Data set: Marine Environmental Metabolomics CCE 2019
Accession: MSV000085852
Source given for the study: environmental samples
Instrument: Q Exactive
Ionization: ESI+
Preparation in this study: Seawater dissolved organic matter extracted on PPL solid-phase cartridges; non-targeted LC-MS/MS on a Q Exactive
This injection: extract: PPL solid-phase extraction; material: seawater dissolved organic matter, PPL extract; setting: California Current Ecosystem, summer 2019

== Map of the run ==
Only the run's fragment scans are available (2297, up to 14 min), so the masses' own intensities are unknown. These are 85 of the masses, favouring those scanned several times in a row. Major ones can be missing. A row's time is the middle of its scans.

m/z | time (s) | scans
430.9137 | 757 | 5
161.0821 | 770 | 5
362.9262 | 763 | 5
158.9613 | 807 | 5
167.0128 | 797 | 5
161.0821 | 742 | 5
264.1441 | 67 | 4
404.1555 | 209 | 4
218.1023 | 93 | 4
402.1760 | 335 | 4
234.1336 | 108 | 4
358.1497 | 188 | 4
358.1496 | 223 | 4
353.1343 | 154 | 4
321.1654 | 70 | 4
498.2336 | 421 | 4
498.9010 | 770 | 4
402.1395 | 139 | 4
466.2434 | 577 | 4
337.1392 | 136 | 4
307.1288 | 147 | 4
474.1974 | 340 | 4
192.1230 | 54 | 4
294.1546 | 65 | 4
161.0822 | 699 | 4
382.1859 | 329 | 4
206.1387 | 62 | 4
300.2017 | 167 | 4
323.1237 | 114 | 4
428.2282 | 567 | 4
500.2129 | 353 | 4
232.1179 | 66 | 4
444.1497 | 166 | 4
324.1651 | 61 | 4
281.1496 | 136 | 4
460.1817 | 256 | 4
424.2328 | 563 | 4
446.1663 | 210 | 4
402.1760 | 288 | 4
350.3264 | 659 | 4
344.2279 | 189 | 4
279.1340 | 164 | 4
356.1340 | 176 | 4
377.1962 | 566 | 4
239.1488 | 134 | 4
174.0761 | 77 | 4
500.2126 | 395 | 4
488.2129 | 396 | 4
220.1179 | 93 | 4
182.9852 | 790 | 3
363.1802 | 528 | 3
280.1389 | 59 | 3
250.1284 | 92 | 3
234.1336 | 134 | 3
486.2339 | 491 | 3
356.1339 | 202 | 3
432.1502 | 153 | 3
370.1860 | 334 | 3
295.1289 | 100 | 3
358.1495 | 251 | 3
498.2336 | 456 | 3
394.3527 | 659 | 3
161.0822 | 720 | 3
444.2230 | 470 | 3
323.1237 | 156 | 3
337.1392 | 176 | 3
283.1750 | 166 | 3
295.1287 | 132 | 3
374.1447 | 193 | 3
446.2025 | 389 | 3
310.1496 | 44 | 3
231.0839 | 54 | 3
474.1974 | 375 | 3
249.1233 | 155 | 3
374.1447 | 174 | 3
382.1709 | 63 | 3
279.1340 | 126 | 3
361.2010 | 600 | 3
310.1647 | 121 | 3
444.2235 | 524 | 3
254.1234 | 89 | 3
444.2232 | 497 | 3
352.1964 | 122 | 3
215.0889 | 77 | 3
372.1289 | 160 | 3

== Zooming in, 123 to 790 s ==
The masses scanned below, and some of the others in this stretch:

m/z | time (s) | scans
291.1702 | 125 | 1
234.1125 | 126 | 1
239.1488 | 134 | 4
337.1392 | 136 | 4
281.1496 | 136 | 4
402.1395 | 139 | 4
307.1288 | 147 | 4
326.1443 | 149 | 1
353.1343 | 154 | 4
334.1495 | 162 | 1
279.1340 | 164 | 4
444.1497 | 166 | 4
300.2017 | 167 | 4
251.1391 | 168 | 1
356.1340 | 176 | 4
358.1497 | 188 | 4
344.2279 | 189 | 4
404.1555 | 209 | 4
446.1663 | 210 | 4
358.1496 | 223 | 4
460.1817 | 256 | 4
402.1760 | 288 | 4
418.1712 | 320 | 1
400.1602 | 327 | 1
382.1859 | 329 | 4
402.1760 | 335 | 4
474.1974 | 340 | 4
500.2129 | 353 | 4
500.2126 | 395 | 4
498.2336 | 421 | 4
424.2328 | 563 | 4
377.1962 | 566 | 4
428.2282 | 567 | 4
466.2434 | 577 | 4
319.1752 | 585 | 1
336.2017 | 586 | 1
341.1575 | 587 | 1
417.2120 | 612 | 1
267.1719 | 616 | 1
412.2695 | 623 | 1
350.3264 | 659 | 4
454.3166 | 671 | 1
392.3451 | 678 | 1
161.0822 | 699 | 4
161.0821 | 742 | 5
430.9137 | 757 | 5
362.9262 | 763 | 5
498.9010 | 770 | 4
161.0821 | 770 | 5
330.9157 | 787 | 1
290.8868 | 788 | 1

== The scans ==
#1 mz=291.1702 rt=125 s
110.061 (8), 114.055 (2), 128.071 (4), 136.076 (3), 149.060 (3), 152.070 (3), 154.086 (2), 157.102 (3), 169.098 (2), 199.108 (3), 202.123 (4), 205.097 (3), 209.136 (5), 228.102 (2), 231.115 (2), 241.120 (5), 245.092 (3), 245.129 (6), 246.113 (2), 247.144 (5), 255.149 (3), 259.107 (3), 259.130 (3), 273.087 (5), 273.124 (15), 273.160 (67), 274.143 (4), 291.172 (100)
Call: The ion is C16H23N2O3+. Estimated probability 0.99.
Assigned peaks: 291.172 C16H23N2O3+ (precursor); 273.160 C16H21N2O2+; 247.144 C14H19N2O2+; 245.129 C14H17N2O2+; 202.123 C13H16NO+; 199.108 C9H15N2O3+; 149.060 C9H9O2+; 136.076 C8H10NO+; 128.071 C6H10NO2+; 110.061 C6H8NO+

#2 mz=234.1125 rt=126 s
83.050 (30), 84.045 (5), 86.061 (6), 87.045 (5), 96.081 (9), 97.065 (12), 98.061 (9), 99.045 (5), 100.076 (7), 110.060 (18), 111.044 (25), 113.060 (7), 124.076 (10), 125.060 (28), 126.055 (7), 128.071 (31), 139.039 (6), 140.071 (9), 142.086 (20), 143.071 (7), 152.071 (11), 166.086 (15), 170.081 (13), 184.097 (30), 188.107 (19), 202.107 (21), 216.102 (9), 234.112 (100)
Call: The ion is C13H16NO3+. Estimated probability 1.00.
Assigned peaks: 234.112 C13H16NO3+ (precursor); 216.102 C13H14NO2+; 188.107 C12H14NO+; 184.097 C9H14NO3+; 170.081 C8H12NO3+; 166.086 C9H12NO2+; 152.071 C8H10NO2+; 143.071 C7H11O3+; 142.086 C7H12NO2+; 140.071 C7H10NO2+; 139.039 C7H7O3+; 128.071 C6H10NO2+; 126.055 C6H8NO2+; 125.060 C7H9O2+; 124.076 C7H10NO+; 113.060 C6H9O2+; 111.044 C6H7O2+; 110.060 C6H8NO+; 100.076 C5H10NO+; 99.045 C5H7O2+; 98.061 C5H8NO+; 97.065 C6H9O+; 96.081 C6H10N+; 87.045 C4H7O2+; 86.061 C4H8NO+; 84.045 C4H6NO+; 83.050 C5H7O+

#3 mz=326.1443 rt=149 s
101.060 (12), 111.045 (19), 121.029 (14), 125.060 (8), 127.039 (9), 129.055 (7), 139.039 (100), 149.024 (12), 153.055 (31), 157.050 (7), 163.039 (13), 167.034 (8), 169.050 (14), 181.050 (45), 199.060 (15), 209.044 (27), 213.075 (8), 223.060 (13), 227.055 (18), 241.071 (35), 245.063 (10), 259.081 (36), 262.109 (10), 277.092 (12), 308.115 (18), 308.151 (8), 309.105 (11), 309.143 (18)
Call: C12H24NO9+; most likely C12H20O9 as [M+NH4]+. No structure assigned. Estimated probability 0.96.
Assigned peaks: 277.092 C11H17O8+; 259.081 C11H15O7+; 241.071 C11H13O6+; 227.055 C10H11O6+; 223.060 C11H11O5+; 213.075 C10H13O5+; 209.044 C10H9O5+; 199.060 C9H11O5+; 181.050 C9H9O4+; 169.050 C8H9O4+; 167.034 C8H7O4+; 163.039 C9H7O3+; 157.050 C7H9O4+; 153.055 C8H9O3+; 149.024 C8H5O3+; 139.039 C7H7O3+; 129.055 C6H9O3+; 127.039 C6H7O3+; 125.060 C7H9O2+; 121.029 C7H5O2+; 111.045 C6H7O2+; 101.060 C5H9O2+

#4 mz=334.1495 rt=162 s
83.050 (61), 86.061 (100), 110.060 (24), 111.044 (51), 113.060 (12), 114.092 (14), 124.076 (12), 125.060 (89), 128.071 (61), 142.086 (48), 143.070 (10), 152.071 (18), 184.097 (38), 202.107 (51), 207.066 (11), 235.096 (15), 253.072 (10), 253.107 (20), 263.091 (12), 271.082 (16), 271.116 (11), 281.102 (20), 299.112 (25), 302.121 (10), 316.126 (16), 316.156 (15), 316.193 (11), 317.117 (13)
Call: The ion is C14H24NO8+. Estimated probability 0.91.
Assigned peaks: 281.102 C14H17O6+; 271.082 C12H15O7+; 253.107 C13H17O5+; 253.072 C12H13O6+; 207.066 C11H11O4+; 202.107 C9H16NO4+; 184.097 C9H14NO3+; 152.071 C8H10NO2+; 143.070 C7H11O3+; 125.060 C7H9O2+; 113.060 C6H9O2+; 111.044 C6H7O2+; 83.050 C5H7O+

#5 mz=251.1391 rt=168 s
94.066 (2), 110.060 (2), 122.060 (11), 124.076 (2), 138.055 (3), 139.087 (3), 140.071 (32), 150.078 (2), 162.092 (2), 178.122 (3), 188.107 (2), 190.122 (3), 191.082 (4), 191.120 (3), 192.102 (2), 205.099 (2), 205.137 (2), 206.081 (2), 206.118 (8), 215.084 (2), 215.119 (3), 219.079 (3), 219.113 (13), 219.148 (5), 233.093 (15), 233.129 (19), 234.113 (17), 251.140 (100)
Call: C13H19N2O3+; most likely C13H18N2O3 as [M+H]+. No structure assigned. Estimated probability 0.87.
Ranked candidates for C13H18N2O3 [M+H]+: 0.14 Cladosin C (major tautomer), CC(C)=C1NC(=O)C(C(=N)C=CCC(C)O)=C1O; 0.86 something else
Assigned peaks: 251.140 C13H19N2O3+ (precursor); 234.113 C13H16NO3+; 233.129 C13H17N2O2+; 219.113 C12H15N2O2+; 215.119 C13H15N2O+; 206.118 C12H16NO2+; 192.102 C11H14NO2+; 191.082 C10H11N2O2+; 188.107 C12H14NO+; 178.122 C11H16NO+; 162.092 C10H12NO+; 140.071 C7H10NO2+; 139.087 C7H11N2O+; 138.055 C7H8NO2+; 124.076 C7H10NO+; 122.060 C7H8NO+; 110.060 C6H8NO+; 94.066 C6H8N+

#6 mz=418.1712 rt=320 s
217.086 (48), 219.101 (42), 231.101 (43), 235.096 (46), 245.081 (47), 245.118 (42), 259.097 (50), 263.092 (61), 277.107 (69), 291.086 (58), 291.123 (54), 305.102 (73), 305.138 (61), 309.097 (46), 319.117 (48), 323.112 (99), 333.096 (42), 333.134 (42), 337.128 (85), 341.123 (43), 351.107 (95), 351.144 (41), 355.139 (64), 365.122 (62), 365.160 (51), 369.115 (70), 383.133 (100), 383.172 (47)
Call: C18H28NO10+; most likely C18H24O10 as [M+NH4]+. No structure assigned. Estimated probability 0.94.
Assigned peaks: 355.139 C17H23O8+; 351.107 C17H19O8+; 337.128 C17H21O7+; 323.112 C16H19O7+; 309.097 C15H17O7+; 305.138 C17H21O5+; 305.102 C16H17O6+; 291.086 C15H15O6+; 277.107 C15H17O5+; 259.097 C15H15O4+; 245.118 C15H17O3+; 235.096 C13H15O4+; 217.086 C13H13O3+

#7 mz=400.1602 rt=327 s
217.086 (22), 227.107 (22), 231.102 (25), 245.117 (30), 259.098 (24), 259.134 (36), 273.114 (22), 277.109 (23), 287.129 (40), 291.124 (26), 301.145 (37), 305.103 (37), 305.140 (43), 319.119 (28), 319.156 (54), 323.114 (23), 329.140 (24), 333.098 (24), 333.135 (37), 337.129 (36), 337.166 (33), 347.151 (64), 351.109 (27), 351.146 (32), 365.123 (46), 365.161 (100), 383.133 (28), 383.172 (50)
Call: C18H26NO9+; most likely C18H22O9 as [M+NH4]+. No structure assigned. Estimated probability 0.94.
Assigned peaks: 365.123 C18H21O8+; 351.109 C17H19O8+; 337.129 C17H21O7+; 333.098 C17H17O7+; 323.114 C16H19O7+; 319.119 C17H19O6+; 305.140 C17H21O5+; 305.103 C16H17O6+; 291.124 C16H19O5+; 287.129 C17H19O4+; 277.109 C15H17O5+; 273.114 C16H17O4+; 259.134 C16H19O3+; 259.098 C15H15O4+; 231.102 C14H15O3+; 227.107 C15H15O2+; 217.086 C13H13O3+

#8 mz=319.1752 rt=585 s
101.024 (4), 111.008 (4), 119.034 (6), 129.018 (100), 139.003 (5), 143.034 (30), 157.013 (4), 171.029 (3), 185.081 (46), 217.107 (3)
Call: C15H27O7+; most likely C15H26O7 as [M+H]+. No structure assigned. Estimated probability 0.99. Likely class: Carboxylic acids and derivatives.
Ranked candidates for C15H26O7 [M+H]+: 0.12 CCCCOC(=O)CC(O)(CC(=O)OCCCC)C(=O)OC (in silico); 0.07 CCCCOC(=O)CC(O)(CC(=O)OC)C(=O)OCCCC (in silico); 0.03 CCCCOC(CC(=O)OC)(CC(=O)OCCC)C(=O)OC; 0.78 something else
Assigned peaks: 185.081 C9H13O4+; 143.034 C6H7O4+; 129.018 C5H5O4+; 119.034 C4H7O4+; 111.008 C5H3O3+

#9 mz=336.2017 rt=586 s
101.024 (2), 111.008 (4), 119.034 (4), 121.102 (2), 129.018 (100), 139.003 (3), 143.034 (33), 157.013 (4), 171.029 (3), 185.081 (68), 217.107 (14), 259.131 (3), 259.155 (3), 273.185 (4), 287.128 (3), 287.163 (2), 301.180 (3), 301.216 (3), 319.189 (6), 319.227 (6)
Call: Comes out with scan 8, and together they fit one molecule, C15H26O7, as [M+H]+ there and [M+NH4]+ here. So this ion is probably C15H30NO7+.
Ranked candidates for C15H26O7 [M+NH4]+: 0.08 CCCCOC(=O)CC(O)(CC(=O)OCCCC)C(=O)OC (in silico); 0.04 CCCCOC(=O)CC(O)(CC(=O)OC)C(=O)OCCCC (in silico); 0.88 something else
Assigned peaks: 157.013 C6H5O5+; 143.034 C6H7O4+; 129.018 C5H5O4+; 111.008 C5H3O3+

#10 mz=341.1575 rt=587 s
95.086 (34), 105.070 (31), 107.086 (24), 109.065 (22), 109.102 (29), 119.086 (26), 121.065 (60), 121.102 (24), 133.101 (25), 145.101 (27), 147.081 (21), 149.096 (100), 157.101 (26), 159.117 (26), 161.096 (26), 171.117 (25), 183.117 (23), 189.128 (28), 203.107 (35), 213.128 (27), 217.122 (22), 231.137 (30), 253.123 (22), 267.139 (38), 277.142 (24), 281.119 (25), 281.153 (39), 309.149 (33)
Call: Comes out with scan 8, and together they fit one molecule, C15H26O7, as [M+H]+ there and [M+Na]+ here. That would make the ion C15H26NaO7+.
Assigned peaks: 277.142 C14H22NaO4+; 217.122 C14H17O2+; 203.107 C13H15O2+; 189.128 C13H17O+; 183.117 C14H15+; 171.117 C13H15+; 161.096 C11H13O+; 159.117 C12H15+; 157.101 C12H13+; 149.096 C10H13O+; 147.081 C10H11O+; 145.101 C11H13+; 133.101 C10H13+; 121.102 C9H13+; 121.065 C8H9O+; 119.086 C9H11+; 109.102 C8H13+; 109.065 C7H9O+; 107.086 C8H11+; 105.070 C8H9+; 95.086 C7H11+

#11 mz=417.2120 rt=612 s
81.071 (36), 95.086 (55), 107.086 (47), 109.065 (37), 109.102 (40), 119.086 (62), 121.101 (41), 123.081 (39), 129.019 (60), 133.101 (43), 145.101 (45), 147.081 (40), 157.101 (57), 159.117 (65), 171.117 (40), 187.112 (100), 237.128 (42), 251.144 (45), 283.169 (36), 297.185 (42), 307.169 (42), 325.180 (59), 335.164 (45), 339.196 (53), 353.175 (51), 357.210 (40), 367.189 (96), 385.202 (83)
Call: Ion formula probably C20H33O9+. Estimated probability 0.57.
Assigned peaks: 283.169 C19H23O2+; 251.144 C18H19O+; 237.128 C17H17O+; 187.112 C13H15O+; 171.117 C13H15+; 159.117 C12H15+; 157.101 C12H13+; 147.081 C10H11O+; 145.101 C11H13+; 133.101 C10H13+; 129.019 C5H5O4+; 123.081 C8H11O+; 121.101 C9H13+; 119.086 C9H11+; 109.102 C8H13+; 109.065 C7H9O+; 107.086 C8H11+; 95.086 C7H11+; 81.071 C6H9+

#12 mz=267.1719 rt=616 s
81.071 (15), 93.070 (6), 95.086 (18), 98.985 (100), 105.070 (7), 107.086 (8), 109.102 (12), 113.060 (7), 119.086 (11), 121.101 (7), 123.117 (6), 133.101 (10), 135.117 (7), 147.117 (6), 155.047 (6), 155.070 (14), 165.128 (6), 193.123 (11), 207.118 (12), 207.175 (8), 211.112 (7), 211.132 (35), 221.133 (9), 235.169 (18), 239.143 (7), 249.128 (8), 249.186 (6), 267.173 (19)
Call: C12H28O4P+; most likely C12H27O4P as [M+H]+. No structure assigned. Estimated probability 0.95.
Ranked candidates for C12H27O4P [M+H]+: 0.17 Tributyl phosphate, CCCCOP(=O)(OCCCC)OCCCC; 0.83 something else
Assigned peaks: 267.173 C12H28O4P+ (precursor); 165.128 C11H17O+; 155.047 C4H12O4P+; 147.117 C11H15+; 135.117 C10H15+; 133.101 C10H13+; 123.117 C9H15+; 121.101 C9H13+; 119.086 C9H11+; 109.102 C8H13+; 107.086 C8H11+; 105.070 C8H9+; 98.985 H4O4P+; 95.086 C7H11+; 93.070 C7H9+; 81.071 C6H9+

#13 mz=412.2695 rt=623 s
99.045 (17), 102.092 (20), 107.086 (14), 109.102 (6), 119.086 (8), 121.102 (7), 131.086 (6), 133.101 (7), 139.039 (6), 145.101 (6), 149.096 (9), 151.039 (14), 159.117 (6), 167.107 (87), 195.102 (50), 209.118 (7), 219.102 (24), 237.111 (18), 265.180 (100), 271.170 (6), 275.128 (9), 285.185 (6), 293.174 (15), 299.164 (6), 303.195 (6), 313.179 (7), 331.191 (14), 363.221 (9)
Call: The ion is C22H38NO6+. Estimated probability 0.98.
Assigned peaks: 331.191 C20H27O4+; 299.164 C19H23O3+; 285.185 C19H25O2+; 265.180 C16H25O3+; 219.102 C13H15O3+; 209.118 C12H17O3+; 195.102 C11H15O3+; 167.107 C10H15O2+; 159.117 C12H15+; 151.039 C8H7O3+; 149.096 C10H13O+; 145.101 C11H13+; 139.039 C7H7O3+; 133.101 C10H13+; 131.086 C10H11+; 121.102 C9H13+; 119.086 C9H11+; 109.102 C8H13+; 107.086 C8H11+; 99.045 C5H7O2+

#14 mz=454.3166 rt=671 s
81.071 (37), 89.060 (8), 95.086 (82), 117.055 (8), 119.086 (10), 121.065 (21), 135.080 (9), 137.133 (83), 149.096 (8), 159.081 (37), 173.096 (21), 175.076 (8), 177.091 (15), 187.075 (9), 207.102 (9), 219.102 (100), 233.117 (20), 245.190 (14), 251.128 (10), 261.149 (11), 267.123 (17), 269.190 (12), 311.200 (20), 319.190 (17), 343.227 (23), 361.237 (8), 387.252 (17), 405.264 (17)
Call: C25H44NO6+; most likely C25H40O6 as [M+NH4]+. No structure assigned. Estimated probability 0.97.
Assigned peaks: 405.264 C24H37O5+; 343.227 C22H31O3+; 267.123 C14H19O5+; 251.128 C14H19O4+; 245.190 C17H25O+; 233.117 C14H17O3+; 219.102 C13H15O3+; 207.102 C12H15O3+; 187.075 C12H11O2+; 177.091 C11H13O2+; 175.076 C11H11O2+; 173.096 C12H13O+; 159.081 C11H11O+; 149.096 C10H13O+; 137.133 C10H17+; 135.080 C9H11O+; 121.065 C8H9O+; 119.086 C9H11+; 117.055 C5H9O3+; 95.086 C7H11+; 81.071 C6H9+

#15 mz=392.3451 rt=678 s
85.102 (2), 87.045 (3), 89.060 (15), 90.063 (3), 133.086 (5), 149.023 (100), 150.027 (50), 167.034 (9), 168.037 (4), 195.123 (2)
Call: The ion is C22H47O5+. The selected precursor is its M+1 isotope peak.

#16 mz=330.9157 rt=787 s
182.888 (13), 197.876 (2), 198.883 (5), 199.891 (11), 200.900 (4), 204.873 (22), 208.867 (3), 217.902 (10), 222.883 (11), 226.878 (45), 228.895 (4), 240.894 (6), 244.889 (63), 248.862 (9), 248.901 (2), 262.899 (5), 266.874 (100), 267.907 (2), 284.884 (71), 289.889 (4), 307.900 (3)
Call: Likely inorganic or metal-containing ion. Estimated probability 0.80.

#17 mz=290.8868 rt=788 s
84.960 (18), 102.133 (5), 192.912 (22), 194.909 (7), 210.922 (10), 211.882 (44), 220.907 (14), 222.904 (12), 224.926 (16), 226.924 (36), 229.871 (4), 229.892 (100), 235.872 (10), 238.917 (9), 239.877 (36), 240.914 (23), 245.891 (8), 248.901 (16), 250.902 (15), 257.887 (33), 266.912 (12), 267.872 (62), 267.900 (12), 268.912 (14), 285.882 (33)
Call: Likely inorganic or metal-containing ion. Estimated probability 0.80.

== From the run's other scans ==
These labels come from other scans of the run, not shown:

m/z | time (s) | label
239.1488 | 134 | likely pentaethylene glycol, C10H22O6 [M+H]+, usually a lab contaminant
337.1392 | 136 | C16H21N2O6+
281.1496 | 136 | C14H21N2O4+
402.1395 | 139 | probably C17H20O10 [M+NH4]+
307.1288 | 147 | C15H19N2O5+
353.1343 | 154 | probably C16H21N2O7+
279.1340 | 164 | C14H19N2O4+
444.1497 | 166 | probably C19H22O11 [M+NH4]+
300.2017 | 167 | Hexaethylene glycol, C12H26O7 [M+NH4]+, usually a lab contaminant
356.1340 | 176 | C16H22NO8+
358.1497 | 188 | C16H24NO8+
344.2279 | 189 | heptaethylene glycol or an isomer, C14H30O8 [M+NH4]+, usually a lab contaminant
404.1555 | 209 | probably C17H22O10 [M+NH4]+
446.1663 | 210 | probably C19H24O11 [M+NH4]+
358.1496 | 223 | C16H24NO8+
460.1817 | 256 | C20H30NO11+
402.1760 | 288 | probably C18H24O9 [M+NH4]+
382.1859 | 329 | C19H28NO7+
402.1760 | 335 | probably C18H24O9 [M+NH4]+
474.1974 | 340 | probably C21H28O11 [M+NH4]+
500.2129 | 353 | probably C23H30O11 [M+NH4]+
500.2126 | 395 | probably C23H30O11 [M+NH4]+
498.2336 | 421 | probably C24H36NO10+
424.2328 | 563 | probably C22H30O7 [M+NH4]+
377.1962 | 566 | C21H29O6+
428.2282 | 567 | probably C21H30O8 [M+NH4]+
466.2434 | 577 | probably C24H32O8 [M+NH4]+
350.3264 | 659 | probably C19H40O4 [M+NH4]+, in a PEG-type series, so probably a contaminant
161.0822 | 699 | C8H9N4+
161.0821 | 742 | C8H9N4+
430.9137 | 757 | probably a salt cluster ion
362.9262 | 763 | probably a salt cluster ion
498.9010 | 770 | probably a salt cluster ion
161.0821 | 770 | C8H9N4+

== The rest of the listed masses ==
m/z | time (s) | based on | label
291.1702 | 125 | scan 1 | C16H23N2O3+
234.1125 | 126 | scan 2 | C13H16NO3+
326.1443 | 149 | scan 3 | probably C12H20O9 [M+NH4]+
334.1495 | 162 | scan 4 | C14H24NO8+
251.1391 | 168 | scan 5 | probably C13H18N2O3 [M+H]+
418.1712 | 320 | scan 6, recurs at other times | probably C18H24O10 [M+NH4]+ (perhaps background, or a peak's tail)
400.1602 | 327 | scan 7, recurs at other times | probably C18H22O9 [M+NH4]+ (perhaps background, or a peak's tail)
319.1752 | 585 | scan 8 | probably C15H26O7 [M+H]+
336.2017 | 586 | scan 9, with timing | probably [M+NH4]+ of the molecule that gives 319.1752 (C15H26O7)
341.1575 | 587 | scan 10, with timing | probably [M+Na]+ of the molecule that gives 319.1752 (C15H26O7)
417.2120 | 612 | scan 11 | tentatively C20H33O9+
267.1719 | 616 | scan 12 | probably C12H27O4P [M+H]+
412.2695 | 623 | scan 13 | C22H38NO6+
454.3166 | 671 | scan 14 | probably C25H40O6 [M+NH4]+
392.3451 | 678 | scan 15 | perhaps an isotope peak of C22H47O5+
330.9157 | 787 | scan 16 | probably an inorganic or metal-containing ion
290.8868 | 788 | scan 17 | probably an inorganic or metal-containing ion

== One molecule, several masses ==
- At 585 s, 3 masses probably come from one molecule, C15H26O7: 319.1752 [M+H]+, 341.1575 [M+Na]+ and 336.2017 [M+NH4]+.